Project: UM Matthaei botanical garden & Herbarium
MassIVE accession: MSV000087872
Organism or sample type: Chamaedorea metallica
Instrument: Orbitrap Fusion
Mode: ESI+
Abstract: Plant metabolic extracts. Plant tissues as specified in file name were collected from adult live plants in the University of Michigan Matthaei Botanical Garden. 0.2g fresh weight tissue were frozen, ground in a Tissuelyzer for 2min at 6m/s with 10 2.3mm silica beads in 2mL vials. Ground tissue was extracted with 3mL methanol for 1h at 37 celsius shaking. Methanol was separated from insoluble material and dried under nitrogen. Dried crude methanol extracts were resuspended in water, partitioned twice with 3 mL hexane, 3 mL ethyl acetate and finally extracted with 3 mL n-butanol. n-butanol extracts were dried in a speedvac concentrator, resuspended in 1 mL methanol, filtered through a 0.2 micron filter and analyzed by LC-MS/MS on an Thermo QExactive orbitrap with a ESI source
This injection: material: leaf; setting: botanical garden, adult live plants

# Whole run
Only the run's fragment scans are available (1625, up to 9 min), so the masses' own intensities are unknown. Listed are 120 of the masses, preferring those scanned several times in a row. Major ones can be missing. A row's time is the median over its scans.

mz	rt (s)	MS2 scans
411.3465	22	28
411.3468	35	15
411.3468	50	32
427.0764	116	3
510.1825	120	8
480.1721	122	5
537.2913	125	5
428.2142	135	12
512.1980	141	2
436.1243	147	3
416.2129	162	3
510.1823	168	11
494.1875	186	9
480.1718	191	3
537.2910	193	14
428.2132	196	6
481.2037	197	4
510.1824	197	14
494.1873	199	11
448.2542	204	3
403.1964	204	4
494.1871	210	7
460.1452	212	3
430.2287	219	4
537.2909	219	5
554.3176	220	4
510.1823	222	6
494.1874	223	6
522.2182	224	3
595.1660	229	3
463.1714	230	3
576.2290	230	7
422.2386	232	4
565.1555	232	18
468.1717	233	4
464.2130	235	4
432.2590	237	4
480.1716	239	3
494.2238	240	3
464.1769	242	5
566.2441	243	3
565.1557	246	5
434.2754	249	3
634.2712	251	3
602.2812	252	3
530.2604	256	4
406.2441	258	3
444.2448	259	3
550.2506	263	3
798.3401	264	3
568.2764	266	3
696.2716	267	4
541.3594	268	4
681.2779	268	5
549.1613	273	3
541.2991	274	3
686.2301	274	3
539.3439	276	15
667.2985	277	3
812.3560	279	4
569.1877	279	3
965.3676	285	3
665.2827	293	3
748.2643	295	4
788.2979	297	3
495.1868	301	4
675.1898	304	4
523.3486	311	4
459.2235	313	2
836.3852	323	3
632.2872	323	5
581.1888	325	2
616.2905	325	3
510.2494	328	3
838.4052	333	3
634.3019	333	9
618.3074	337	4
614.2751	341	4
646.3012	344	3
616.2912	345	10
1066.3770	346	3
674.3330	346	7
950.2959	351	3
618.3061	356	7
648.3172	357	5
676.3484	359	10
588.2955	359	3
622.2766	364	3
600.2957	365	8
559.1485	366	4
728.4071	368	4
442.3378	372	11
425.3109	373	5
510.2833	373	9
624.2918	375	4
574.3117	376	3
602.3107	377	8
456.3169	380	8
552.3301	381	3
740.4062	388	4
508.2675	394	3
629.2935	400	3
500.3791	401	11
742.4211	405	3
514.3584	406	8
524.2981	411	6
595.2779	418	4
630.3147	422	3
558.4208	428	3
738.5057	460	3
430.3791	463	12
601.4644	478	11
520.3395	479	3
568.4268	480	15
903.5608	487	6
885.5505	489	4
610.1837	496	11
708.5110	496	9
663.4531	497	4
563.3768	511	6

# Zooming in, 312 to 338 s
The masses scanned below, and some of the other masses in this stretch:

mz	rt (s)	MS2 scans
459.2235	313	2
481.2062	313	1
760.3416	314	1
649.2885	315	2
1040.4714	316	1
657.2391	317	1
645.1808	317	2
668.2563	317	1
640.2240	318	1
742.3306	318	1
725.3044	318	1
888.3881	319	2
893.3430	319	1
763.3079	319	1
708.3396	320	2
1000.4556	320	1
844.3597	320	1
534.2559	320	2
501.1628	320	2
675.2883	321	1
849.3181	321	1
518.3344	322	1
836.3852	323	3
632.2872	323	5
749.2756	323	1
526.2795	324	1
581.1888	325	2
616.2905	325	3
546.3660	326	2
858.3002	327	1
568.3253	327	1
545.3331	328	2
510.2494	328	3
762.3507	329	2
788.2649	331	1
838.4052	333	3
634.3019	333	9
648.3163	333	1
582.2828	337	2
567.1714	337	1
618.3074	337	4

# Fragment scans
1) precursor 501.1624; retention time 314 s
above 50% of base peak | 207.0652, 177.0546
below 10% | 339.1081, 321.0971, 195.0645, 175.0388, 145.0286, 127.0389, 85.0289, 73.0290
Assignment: [M+H-H2O]+ of C22H30O14; probably Arillatose B, COc1cc(C=CC(=O)OCC2OC(OC3(CO)OC(CO)C(O)C3O)C(O)C(O)C2O)ccc1O or a near isomer.
Peaks: 73.0290 C3H5O2+ | 85.0289 C4H5O2+ | 145.0286 C9H5O2+ | 175.0388 C10H7O3+ | 177.0546 C10H9O3+ | 195.0645 C10H11O4+ | 207.0652 C11H11O4+ | 321.0971 C16H17O7+ (C6H12O6 lost) | 339.1081 C16H19O8+ (C6H10O5 lost)

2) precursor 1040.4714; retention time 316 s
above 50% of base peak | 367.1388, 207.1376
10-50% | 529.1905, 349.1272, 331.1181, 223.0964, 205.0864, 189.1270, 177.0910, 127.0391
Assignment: No formula scored well. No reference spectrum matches.

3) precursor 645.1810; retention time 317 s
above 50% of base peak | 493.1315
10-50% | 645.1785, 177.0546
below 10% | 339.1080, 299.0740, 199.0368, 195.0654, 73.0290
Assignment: C29H34NaO15+; most likely C29H34O15 as [M+Na]+. No structure assigned.
Peaks: 177.0546 C10H9O3+ | 299.0740 C11H16NaO8+ | 493.1315 C21H26NaO12+ (C8H8O3 lost) | 645.1785 precursor

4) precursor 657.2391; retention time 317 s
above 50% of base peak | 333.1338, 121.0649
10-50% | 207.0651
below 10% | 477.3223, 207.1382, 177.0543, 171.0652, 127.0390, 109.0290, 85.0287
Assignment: C30H41O16+; most likely C30H40O16 as [M+H]+. No structure assigned.
Peaks: 85.0287 C4H5O2+ | 109.0290 C6H5O2+ | 121.0649 C8H9O+ | 171.0652 C8H11O4+ | 177.0543 C10H9O3+ | 207.0651 C11H11O4+ | 207.1382 C13H19O2+ | 333.1338 C18H21O6+
Candidates for C30H40O16 [M+H]+, with the chance of each: 0.24 CC1C(=O)CC2C(C(=O)OCCc3ccc(O)cc3)=COC(OC3OC(COC4OC(CO)C(O)C(O)C4O)C(O)C(O)C3O)C12 | 0.15 CC1C(=O)CC2C(C(=O)OCCc3ccc(O)cc3)=COC(OC3OC(CO)C(OC4OC(CO)C(O)C(O)C4O)C(O)C3O)C12 | 0.08 CC1C(=O)CC2C(C(=O)OCCc3ccc(O)cc3)=COC(OC3OC(CO)C(O)C(OC4OC(CO)C(O)C(O)C4O)C3O)C12 | 0.53 something else

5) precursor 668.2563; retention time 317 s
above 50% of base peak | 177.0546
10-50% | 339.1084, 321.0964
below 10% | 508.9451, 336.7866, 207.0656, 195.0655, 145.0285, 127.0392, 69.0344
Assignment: C31H42NO15+; most likely C31H38O15 as [M+NH4]+. No structure assigned. A better scan would help confirm this.
Peaks: 177.0546 C10H9O3+ | 195.0655 C10H11O4+ | 321.0964 C16H17O7+ | 339.1084 C16H19O8+

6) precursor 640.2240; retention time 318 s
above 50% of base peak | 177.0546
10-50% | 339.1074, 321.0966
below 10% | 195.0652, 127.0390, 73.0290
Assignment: Appears at about the same time as scan 3, and together they fit one molecule, C29H34O15, as [M+Na]+ there and [M+NH4]+ here. The ion is then C29H38NO15+.
Peaks: 73.0290 C3H5O2+ | 177.0546 C10H9O3+ | 195.0652 C10H11O4+ | 321.0966 C16H17O7+ | 339.1074 C16H19O8+

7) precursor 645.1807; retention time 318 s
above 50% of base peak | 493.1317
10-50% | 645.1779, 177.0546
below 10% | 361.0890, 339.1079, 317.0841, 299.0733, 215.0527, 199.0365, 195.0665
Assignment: C29H34NaO15+; most likely C29H34O15 as [M+Na]+. No structure assigned.
Peaks: 177.0546 C10H9O3+ | 195.0665 C10H11O4+ | 299.0733 C11H16NaO8+ | 493.1317 C21H26NaO12+ (C8H8O3 lost) | 645.1779 precursor

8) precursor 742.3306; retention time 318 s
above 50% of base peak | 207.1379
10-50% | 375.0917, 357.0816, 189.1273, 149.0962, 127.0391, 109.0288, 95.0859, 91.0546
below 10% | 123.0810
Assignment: Small ions: 123.0810 C8H11O+, 109.0288 C6H5O2+, 95.0859 C7H11+, 91.0546 C7H7+. Tentative formulas, best first: C35H52NO16+, score 0.32. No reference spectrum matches.

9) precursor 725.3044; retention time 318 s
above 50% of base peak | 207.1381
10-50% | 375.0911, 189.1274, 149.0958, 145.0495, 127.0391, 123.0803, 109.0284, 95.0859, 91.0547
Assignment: Small ions: 95.0859 C7H11+, 91.0547 C7H7+. Tentative formulas, best first: C35H49O16+, score 0.33. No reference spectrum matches.

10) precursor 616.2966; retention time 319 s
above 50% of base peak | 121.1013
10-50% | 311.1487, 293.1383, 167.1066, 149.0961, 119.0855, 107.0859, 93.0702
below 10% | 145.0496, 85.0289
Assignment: C29H46NO13+; most likely C29H42O13 as [M+NH4]+. No structure assigned.
Peaks: 85.0289 C4H5O2+ | 93.0702 C7H9+ | 107.0859 C8H11+ | 119.0855 C9H11+ | 121.1013 C9H13+ | 145.0496 C6H9O4+ | 149.0961 C10H13O+ | 167.1066 C10H15O2+ | 293.1383 C16H21O5+ | 311.1487 C16H23O6+

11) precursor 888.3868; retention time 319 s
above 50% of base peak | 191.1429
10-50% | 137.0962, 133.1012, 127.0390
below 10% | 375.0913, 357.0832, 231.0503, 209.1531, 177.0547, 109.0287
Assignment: Tentative composition C41H62NO20+. This ion alone may not settle the call.
Peaks: 109.0287 C6H5O2+ | 133.1012 C10H13+ | 137.0962 C9H13O+ | 177.0547 C10H9O3+ | 191.1429 C13H19O+ | 209.1531 C13H21O2+ | 231.0503 C9H11O7+ | 357.0832 C15H17O10+ | 375.0913 C15H19O11+

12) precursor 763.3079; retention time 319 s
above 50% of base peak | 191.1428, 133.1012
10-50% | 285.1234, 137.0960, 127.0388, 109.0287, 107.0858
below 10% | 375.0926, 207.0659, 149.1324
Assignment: Small ions: 149.1324 C11H17+, 133.1012 C10H13+, 109.0287 C6H5O2+, 107.0858 C8H11+. No formula scored well. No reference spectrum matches.

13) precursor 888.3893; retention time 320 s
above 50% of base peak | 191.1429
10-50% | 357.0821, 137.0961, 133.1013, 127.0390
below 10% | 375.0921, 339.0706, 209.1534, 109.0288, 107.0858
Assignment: Small ions: 133.1013 C10H13+, 109.0288 C6H5O2+. No formula scored well. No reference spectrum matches.

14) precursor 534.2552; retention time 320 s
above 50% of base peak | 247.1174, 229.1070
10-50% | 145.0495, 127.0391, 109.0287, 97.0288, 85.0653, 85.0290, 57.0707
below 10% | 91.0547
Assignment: Tentative composition C22H41NNaO12+. This ion alone may not settle the call.
Peaks: 57.0707 C4H9+ | 85.0290 C4H5O2+ | 85.0653 C5H9O+ | 91.0547 C7H7+ | 97.0288 C5H5O2+ | 109.0287 C6H5O2+ | 145.0495 C6H9O4+ | 229.1070 C11H17O5+ | 247.1174 C11H19O6+

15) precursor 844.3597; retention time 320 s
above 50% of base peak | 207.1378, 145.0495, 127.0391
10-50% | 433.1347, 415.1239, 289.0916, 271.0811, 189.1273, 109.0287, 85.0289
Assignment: Tentative composition C39H58NO19+.
Peaks: 85.0289 C4H5O2+ | 109.0287 C6H5O2+ | 145.0495 C6H9O4+ | 189.1273 C13H17O+ | 207.1378 C13H19O2+ | 271.0811 C12H15O7+ | 289.0916 C12H17O8+ | 415.1239 C18H23O11+ | 433.1347 C18H25O12+

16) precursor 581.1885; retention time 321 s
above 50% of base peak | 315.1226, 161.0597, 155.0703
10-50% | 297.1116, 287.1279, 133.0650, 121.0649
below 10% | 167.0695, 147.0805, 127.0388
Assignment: Tentative formulas, best first: C27H33O14+, score 0.63. Under C27H33O14+: assigned ions: 315.1226 C18H19O5+, 297.1116 C18H17O4+, 287.1279 C17H19O4+, 161.0597 C10H9O2+, 155.0703 C8H11O3+, 147.0805 C10H11O+, 133.0650 C9H9O+, 121.0649 C8H9O+. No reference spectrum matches.

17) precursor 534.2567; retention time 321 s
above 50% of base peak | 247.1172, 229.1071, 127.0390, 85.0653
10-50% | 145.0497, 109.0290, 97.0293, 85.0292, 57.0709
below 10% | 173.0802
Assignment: Small ions: 109.0290 C6H5O2+, 97.0293 C5H5O2+, 85.0653 C5H9O+, 85.0292 C4H5O2+. No formula scored well. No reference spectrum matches.

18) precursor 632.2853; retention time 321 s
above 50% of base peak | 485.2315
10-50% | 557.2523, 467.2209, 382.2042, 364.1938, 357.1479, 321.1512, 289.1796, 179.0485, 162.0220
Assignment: Tentative composition C28H46N3O11S+.
Peaks: 162.0220 C5H8NO3S+ | 179.0485 C5H11N2O3S+ | 289.1796 C18H25O3+ | 357.1479 C16H25N2O5S+ | 364.1938 C20H30NO3S+ | 382.2042 C20H32NO4S+ | 557.2523 C26H41N2O9S+ (C2H5NO2 lost)

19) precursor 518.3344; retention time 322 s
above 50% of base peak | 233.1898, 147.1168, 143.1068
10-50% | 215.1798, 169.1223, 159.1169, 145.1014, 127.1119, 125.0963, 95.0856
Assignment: Small ions: 159.1169 C12H15+, 147.1168 C11H15+, 145.1014 C11H13+, 95.0856 C7H11+. Tentative formulas, best first: C26H48NO9+, score 0.19. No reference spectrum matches. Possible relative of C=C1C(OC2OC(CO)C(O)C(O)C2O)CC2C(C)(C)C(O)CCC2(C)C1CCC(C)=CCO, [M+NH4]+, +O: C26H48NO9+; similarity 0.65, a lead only.

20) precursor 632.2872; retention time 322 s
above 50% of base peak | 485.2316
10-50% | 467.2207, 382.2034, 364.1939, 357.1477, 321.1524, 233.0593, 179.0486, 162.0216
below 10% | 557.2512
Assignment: Tentative composition C28H46N3O11S+.
Peaks: 321.1524 C18H25O3S+ | 357.1477 C16H25N2O5S+ | 364.1939 C20H30NO3S+ | 557.2512 C26H41N2O9S+ (C2H5NO2 lost)

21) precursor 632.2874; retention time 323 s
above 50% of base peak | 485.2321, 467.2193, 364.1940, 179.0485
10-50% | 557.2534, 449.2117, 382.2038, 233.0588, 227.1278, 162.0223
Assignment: Tentative composition C28H46N3O11S+.
Peaks: 162.0223 C5H8NO3S+ | 227.1278 C12H19O4+ | 364.1940 C20H30NO3S+ | 382.2038 C20H32NO4S+ | 467.2193 C26H31N2O6+ | 485.2321 C23H37N2O7S+ (C5H9NO4 lost) | 557.2534 C26H41N2O9S+ (C2H5NO2 lost)

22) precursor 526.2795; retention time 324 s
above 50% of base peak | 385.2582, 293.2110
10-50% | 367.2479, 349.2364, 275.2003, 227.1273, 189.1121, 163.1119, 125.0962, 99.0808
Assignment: Tentative formulas, best first: C30H40NO7+, score 0.74; C23H45NO10P+, score 0.19. Under C30H40NO7+: fragment formulas: 367.2479 C21H35O5+, 349.2364 C21H33O4+, 293.2110 C18H29O3+, 275.2003 C18H27O2+, 227.1273 C12H19O4+, 189.1121 C9H17O4+, 163.1119 C11H15O+, 125.0962 C8H13O+, 99.0808 C6H11O+. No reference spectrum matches.

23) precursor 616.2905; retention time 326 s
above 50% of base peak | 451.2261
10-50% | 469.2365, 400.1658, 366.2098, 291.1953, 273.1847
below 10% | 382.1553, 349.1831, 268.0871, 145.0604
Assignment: Tentative composition C28H46N3O10S+.
Peaks: 145.0604 C5H9N2O3+ | 268.0871 C18H10N3+ | 273.1847 C18H25O2+ | 291.1953 C18H27O3+ | 349.1831 C20H29O3S+ | 366.2098 C20H32NO3S+ | 382.1553 C15H28NO8S+ | 400.1658 C15H30NO9S+

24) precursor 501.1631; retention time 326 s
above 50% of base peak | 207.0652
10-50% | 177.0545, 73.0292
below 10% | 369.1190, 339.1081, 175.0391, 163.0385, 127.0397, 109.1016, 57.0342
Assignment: [M+H-H2O]+ of C22H30O14; probably Arillatose B, COc1cc(C=CC(=O)OCC2OC(OC3(CO)OC(CO)C(O)C3O)C(O)C(O)C2O)ccc1O or a near isomer.
Peaks: 57.0342 C3H5O+ | 73.0292 C3H5O2+ | 109.1016 C8H13+ | 163.0385 C9H7O3+ | 175.0391 C10H7O3+ | 177.0545 C10H9O3+ | 207.0652 C11H11O4+ | 339.1081 C16H19O8+ (C6H10O5 lost) | 369.1190 C17H21O9+ (C5H8O4 lost)

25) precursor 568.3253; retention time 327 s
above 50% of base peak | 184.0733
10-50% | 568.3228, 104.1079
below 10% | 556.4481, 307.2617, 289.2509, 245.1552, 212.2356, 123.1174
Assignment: A weak lead: PC 18:1;O2, C26H50NO10P, [M+H]+.
Peaks: 104.1079 C5H14NO+ | 123.1174 C9H15+ | 184.0733 C5H15NO4P+ | 245.1552 C16H21O2+ | 568.3228 precursor

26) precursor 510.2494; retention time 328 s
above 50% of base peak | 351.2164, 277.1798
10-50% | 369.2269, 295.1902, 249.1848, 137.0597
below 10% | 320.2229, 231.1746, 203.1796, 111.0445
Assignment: Tentative formulas, best first: C29H36NO7+, score 0.88. If right, neutral C29H35NO7, [M+H]+. Under C29H36NO7+: assigned product ions: 351.2164 C20H31O5+, 295.1902 C17H27O4+, 277.1798 C17H25O3+, 249.1848 C16H25O2+, 231.1746 C16H23O+, 137.0597 C8H9O2+, 111.0445 C6H7O2+. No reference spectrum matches.

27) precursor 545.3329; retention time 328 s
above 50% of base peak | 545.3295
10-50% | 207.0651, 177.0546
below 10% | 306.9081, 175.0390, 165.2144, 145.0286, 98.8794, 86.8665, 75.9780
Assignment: Tentative formulas, best first: C29H45N4O6+, score 0.12. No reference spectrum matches.

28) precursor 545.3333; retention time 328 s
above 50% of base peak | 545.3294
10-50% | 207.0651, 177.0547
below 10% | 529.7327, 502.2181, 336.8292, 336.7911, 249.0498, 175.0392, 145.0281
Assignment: Tentative formulas, best first: C29H45N4O6+, score 0.11. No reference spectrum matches.

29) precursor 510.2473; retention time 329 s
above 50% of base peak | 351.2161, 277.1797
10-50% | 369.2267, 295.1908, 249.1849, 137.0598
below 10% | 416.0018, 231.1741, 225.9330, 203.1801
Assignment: Tentative formulas, best first: C29H36NO7+, score 0.26; C27H37NNaO7+, score 0.14. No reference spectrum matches.

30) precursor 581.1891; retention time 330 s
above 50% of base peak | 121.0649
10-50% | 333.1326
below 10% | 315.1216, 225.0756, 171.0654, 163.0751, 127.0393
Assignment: Tentative formulas, best first: C27H33O14+, score 0.41. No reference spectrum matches.

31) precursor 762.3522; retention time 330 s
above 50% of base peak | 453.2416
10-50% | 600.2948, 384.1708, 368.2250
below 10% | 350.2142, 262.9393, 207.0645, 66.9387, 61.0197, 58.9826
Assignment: The ion is C35H56NO17+. A better scan would help confirm this.

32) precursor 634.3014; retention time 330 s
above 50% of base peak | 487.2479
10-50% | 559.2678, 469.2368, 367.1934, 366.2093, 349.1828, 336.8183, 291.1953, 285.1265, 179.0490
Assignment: C28H48N3O11S+; most likely C28H47N3O11S as [M+H]+. No structure assigned. Likely class: Carboxylic acids and derivatives.
Peaks: 291.1953 C18H27O3+ | 349.1828 C20H29O3S+ | 366.2093 C20H32NO3S+ | 367.1934 C20H31O4S+ | 487.2479 C23H39N2O7S+ (C5H9NO4 lost) | 559.2678 C26H43N2O9S+ (C2H5NO2 lost)

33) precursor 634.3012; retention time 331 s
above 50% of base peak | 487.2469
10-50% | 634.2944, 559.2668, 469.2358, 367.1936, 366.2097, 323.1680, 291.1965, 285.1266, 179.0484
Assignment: C28H48N3O11S+; most likely C28H47N3O11S as [M+H]+. No structure assigned. Likely class: Carboxylic acids and derivatives.
Peaks: 179.0484 C5H11N2O3S+ | 291.1965 C18H27O3+ | 323.1680 C18H27O3S+ | 366.2097 C20H32NO3S+ | 367.1936 C20H31O4S+ | 559.2668 C26H43N2O9S+ (C2H5NO2 lost) | 634.2944 precursor

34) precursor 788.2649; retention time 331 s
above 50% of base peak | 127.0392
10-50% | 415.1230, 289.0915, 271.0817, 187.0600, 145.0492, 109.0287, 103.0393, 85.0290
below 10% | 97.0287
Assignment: Small ions: 109.0287 C6H5O2+, 103.0393 C4H7O3+, 97.0287 C5H5O2+, 85.0290 C4H5O2+. No formula scored well. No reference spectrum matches.

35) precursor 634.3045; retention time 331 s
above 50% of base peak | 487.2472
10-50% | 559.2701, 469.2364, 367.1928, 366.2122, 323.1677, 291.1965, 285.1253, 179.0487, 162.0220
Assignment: C28H48N3O11S+; most likely C28H47N3O11S as [M+H]+. No structure assigned. Likely class: Carboxylic acids and derivatives.
Peaks: 162.0220 C5H8NO3S+ | 285.1253 C16H17N2O3+ | 291.1965 C18H27O3+ | 323.1677 C18H27O3S+ | 559.2701 C26H43N2O9S+ (C2H5NO2 lost)

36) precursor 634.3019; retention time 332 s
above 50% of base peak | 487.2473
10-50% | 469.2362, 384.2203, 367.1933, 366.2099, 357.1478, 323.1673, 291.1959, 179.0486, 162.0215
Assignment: C28H48N3O11S+; most likely C28H47N3O11S as [M+H]+. No structure assigned. Likely class: Carboxylic acids and derivatives.
Peaks: 291.1959 C18H27O3+ | 323.1673 C18H27O3S+ | 357.1478 C16H25N2O5S+ | 366.2099 C20H32NO3S+ | 384.2203 C20H34NO4S+

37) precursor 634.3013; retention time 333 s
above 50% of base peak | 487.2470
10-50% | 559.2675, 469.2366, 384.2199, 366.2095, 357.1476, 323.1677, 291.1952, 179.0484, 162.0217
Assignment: C28H48N3O11S+; most likely C28H47N3O11S as [M+H]+. No structure assigned. Likely class: Carboxylic acids and derivatives.
Peaks: 162.0217 C5H8NO3S+ | 179.0484 C5H11N2O3S+ | 291.1952 C18H27O3+ | 323.1677 C18H27O3S+ | 357.1476 C16H25N2O5S+ | 366.2095 C20H32NO3S+ | 384.2199 C20H34NO4S+ | 559.2675 C26H43N2O9S+ (C2H5NO2 lost)

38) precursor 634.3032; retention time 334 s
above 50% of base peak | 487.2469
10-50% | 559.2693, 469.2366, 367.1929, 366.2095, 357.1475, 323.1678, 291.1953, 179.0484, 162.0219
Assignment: C28H48N3O11S+; most likely C28H47N3O11S as [M+H]+. No structure assigned. Likely class: Carboxylic acids and derivatives.
Peaks: 162.0219 C5H8NO3S+ | 179.0484 C5H11N2O3S+ | 291.1953 C18H27O3+ | 323.1678 C18H27O3S+ | 357.1475 C16H25N2O5S+ | 366.2095 C20H32NO3S+ | 559.2693 C26H43N2O9S+ (C2H5NO2 lost)

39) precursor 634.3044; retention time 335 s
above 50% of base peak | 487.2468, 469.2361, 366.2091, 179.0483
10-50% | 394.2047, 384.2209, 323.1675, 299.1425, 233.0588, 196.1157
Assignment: C28H48N3O11S+; most likely C28H47N3O11S as [M+H]+. No structure assigned. Likely class: Carboxylic acids and derivatives.
Peaks: 179.0483 C5H11N2O3S+ | 196.1157 C11H18NS+ | 323.1675 C18H27O3S+ | 366.2091 C20H32NO3S+ | 384.2209 C20H34NO4S+ | 394.2047 C21H32NO4S+

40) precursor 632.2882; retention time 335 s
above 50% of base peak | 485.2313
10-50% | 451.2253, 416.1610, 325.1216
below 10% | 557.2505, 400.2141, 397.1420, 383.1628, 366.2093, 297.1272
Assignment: Tentative composition C29H46NO14+. A better scan would help confirm this. Some main peaks are unassigned, so the spectrum may be mixed.

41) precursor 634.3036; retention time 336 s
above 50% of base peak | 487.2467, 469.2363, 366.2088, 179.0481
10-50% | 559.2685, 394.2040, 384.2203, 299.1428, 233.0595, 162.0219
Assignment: C28H48N3O11S+; most likely C28H47N3O11S as [M+H]+. No structure assigned. Likely class: Carboxylic acids and derivatives.
Peaks: 162.0219 C5H8NO3S+ | 366.2088 C20H32NO3S+ | 384.2203 C20H34NO4S+ | 394.2040 C21H32NO4S+ | 559.2685 C26H43N2O9S+ (C2H5NO2 lost)

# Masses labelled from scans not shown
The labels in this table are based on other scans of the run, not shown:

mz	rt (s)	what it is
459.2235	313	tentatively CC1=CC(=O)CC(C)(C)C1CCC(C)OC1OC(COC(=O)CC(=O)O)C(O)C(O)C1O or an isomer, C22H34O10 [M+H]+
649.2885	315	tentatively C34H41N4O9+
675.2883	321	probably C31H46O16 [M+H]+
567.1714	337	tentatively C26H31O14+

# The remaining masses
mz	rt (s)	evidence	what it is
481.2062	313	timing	probably [M+Na]+ of the molecule that gives 459.2235 (C22H34O10)
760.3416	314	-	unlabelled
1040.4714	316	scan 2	unlabelled
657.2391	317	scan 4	probably C30H40O16 [M+H]+
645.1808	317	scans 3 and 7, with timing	probably [M+Na]+ of the molecule that gives 640.2240 (C29H34O15)
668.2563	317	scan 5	probably C31H38O15 [M+NH4]+
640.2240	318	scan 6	probably C29H34O15 [M+NH4]+
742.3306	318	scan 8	unlabelled
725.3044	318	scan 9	unlabelled
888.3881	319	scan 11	tentatively C41H62NO20+
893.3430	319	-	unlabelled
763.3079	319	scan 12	unlabelled
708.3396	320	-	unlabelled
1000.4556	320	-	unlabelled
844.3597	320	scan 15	tentatively C39H58NO19+
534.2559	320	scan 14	tentatively C22H41NNaO12+
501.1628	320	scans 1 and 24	likely Arillatose B or an isomer, C22H30O14 [M+H-H2O]+
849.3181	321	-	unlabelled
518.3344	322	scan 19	unlabelled
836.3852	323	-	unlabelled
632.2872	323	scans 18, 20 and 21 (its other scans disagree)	tentatively C28H46N3O11S+
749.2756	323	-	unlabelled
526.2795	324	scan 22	unlabelled
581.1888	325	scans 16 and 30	unlabelled
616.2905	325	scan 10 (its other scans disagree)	probably C29H42O13 [M+NH4]+
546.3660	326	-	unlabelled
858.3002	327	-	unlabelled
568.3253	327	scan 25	tentatively PC 18:1;O2, C26H50NO10P [M+H]+
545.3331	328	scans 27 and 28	unlabelled
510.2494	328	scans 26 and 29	unlabelled
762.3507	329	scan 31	probably C35H56NO17+
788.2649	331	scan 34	unlabelled
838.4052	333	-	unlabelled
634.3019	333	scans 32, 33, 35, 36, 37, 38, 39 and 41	probably C28H47N3O11S [M+H]+
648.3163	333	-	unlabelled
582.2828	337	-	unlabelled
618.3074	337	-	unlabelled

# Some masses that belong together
- At 313 s, 2 masses probably come from one molecule, tentatively CC1=CC(=O)CC(C)(C)C1CCC(C)OC1OC(COC(=O)CC(=O)O)C(O)C(O)C1O or an isomer (C22H34O10): 459.2235 [M+H]+ and 481.2062 [M+Na]+.
- At 318 s, 2 masses probably come from one molecule, C29H34O15: 640.2240 [M+NH4]+ and 645.1808 [M+Na]+.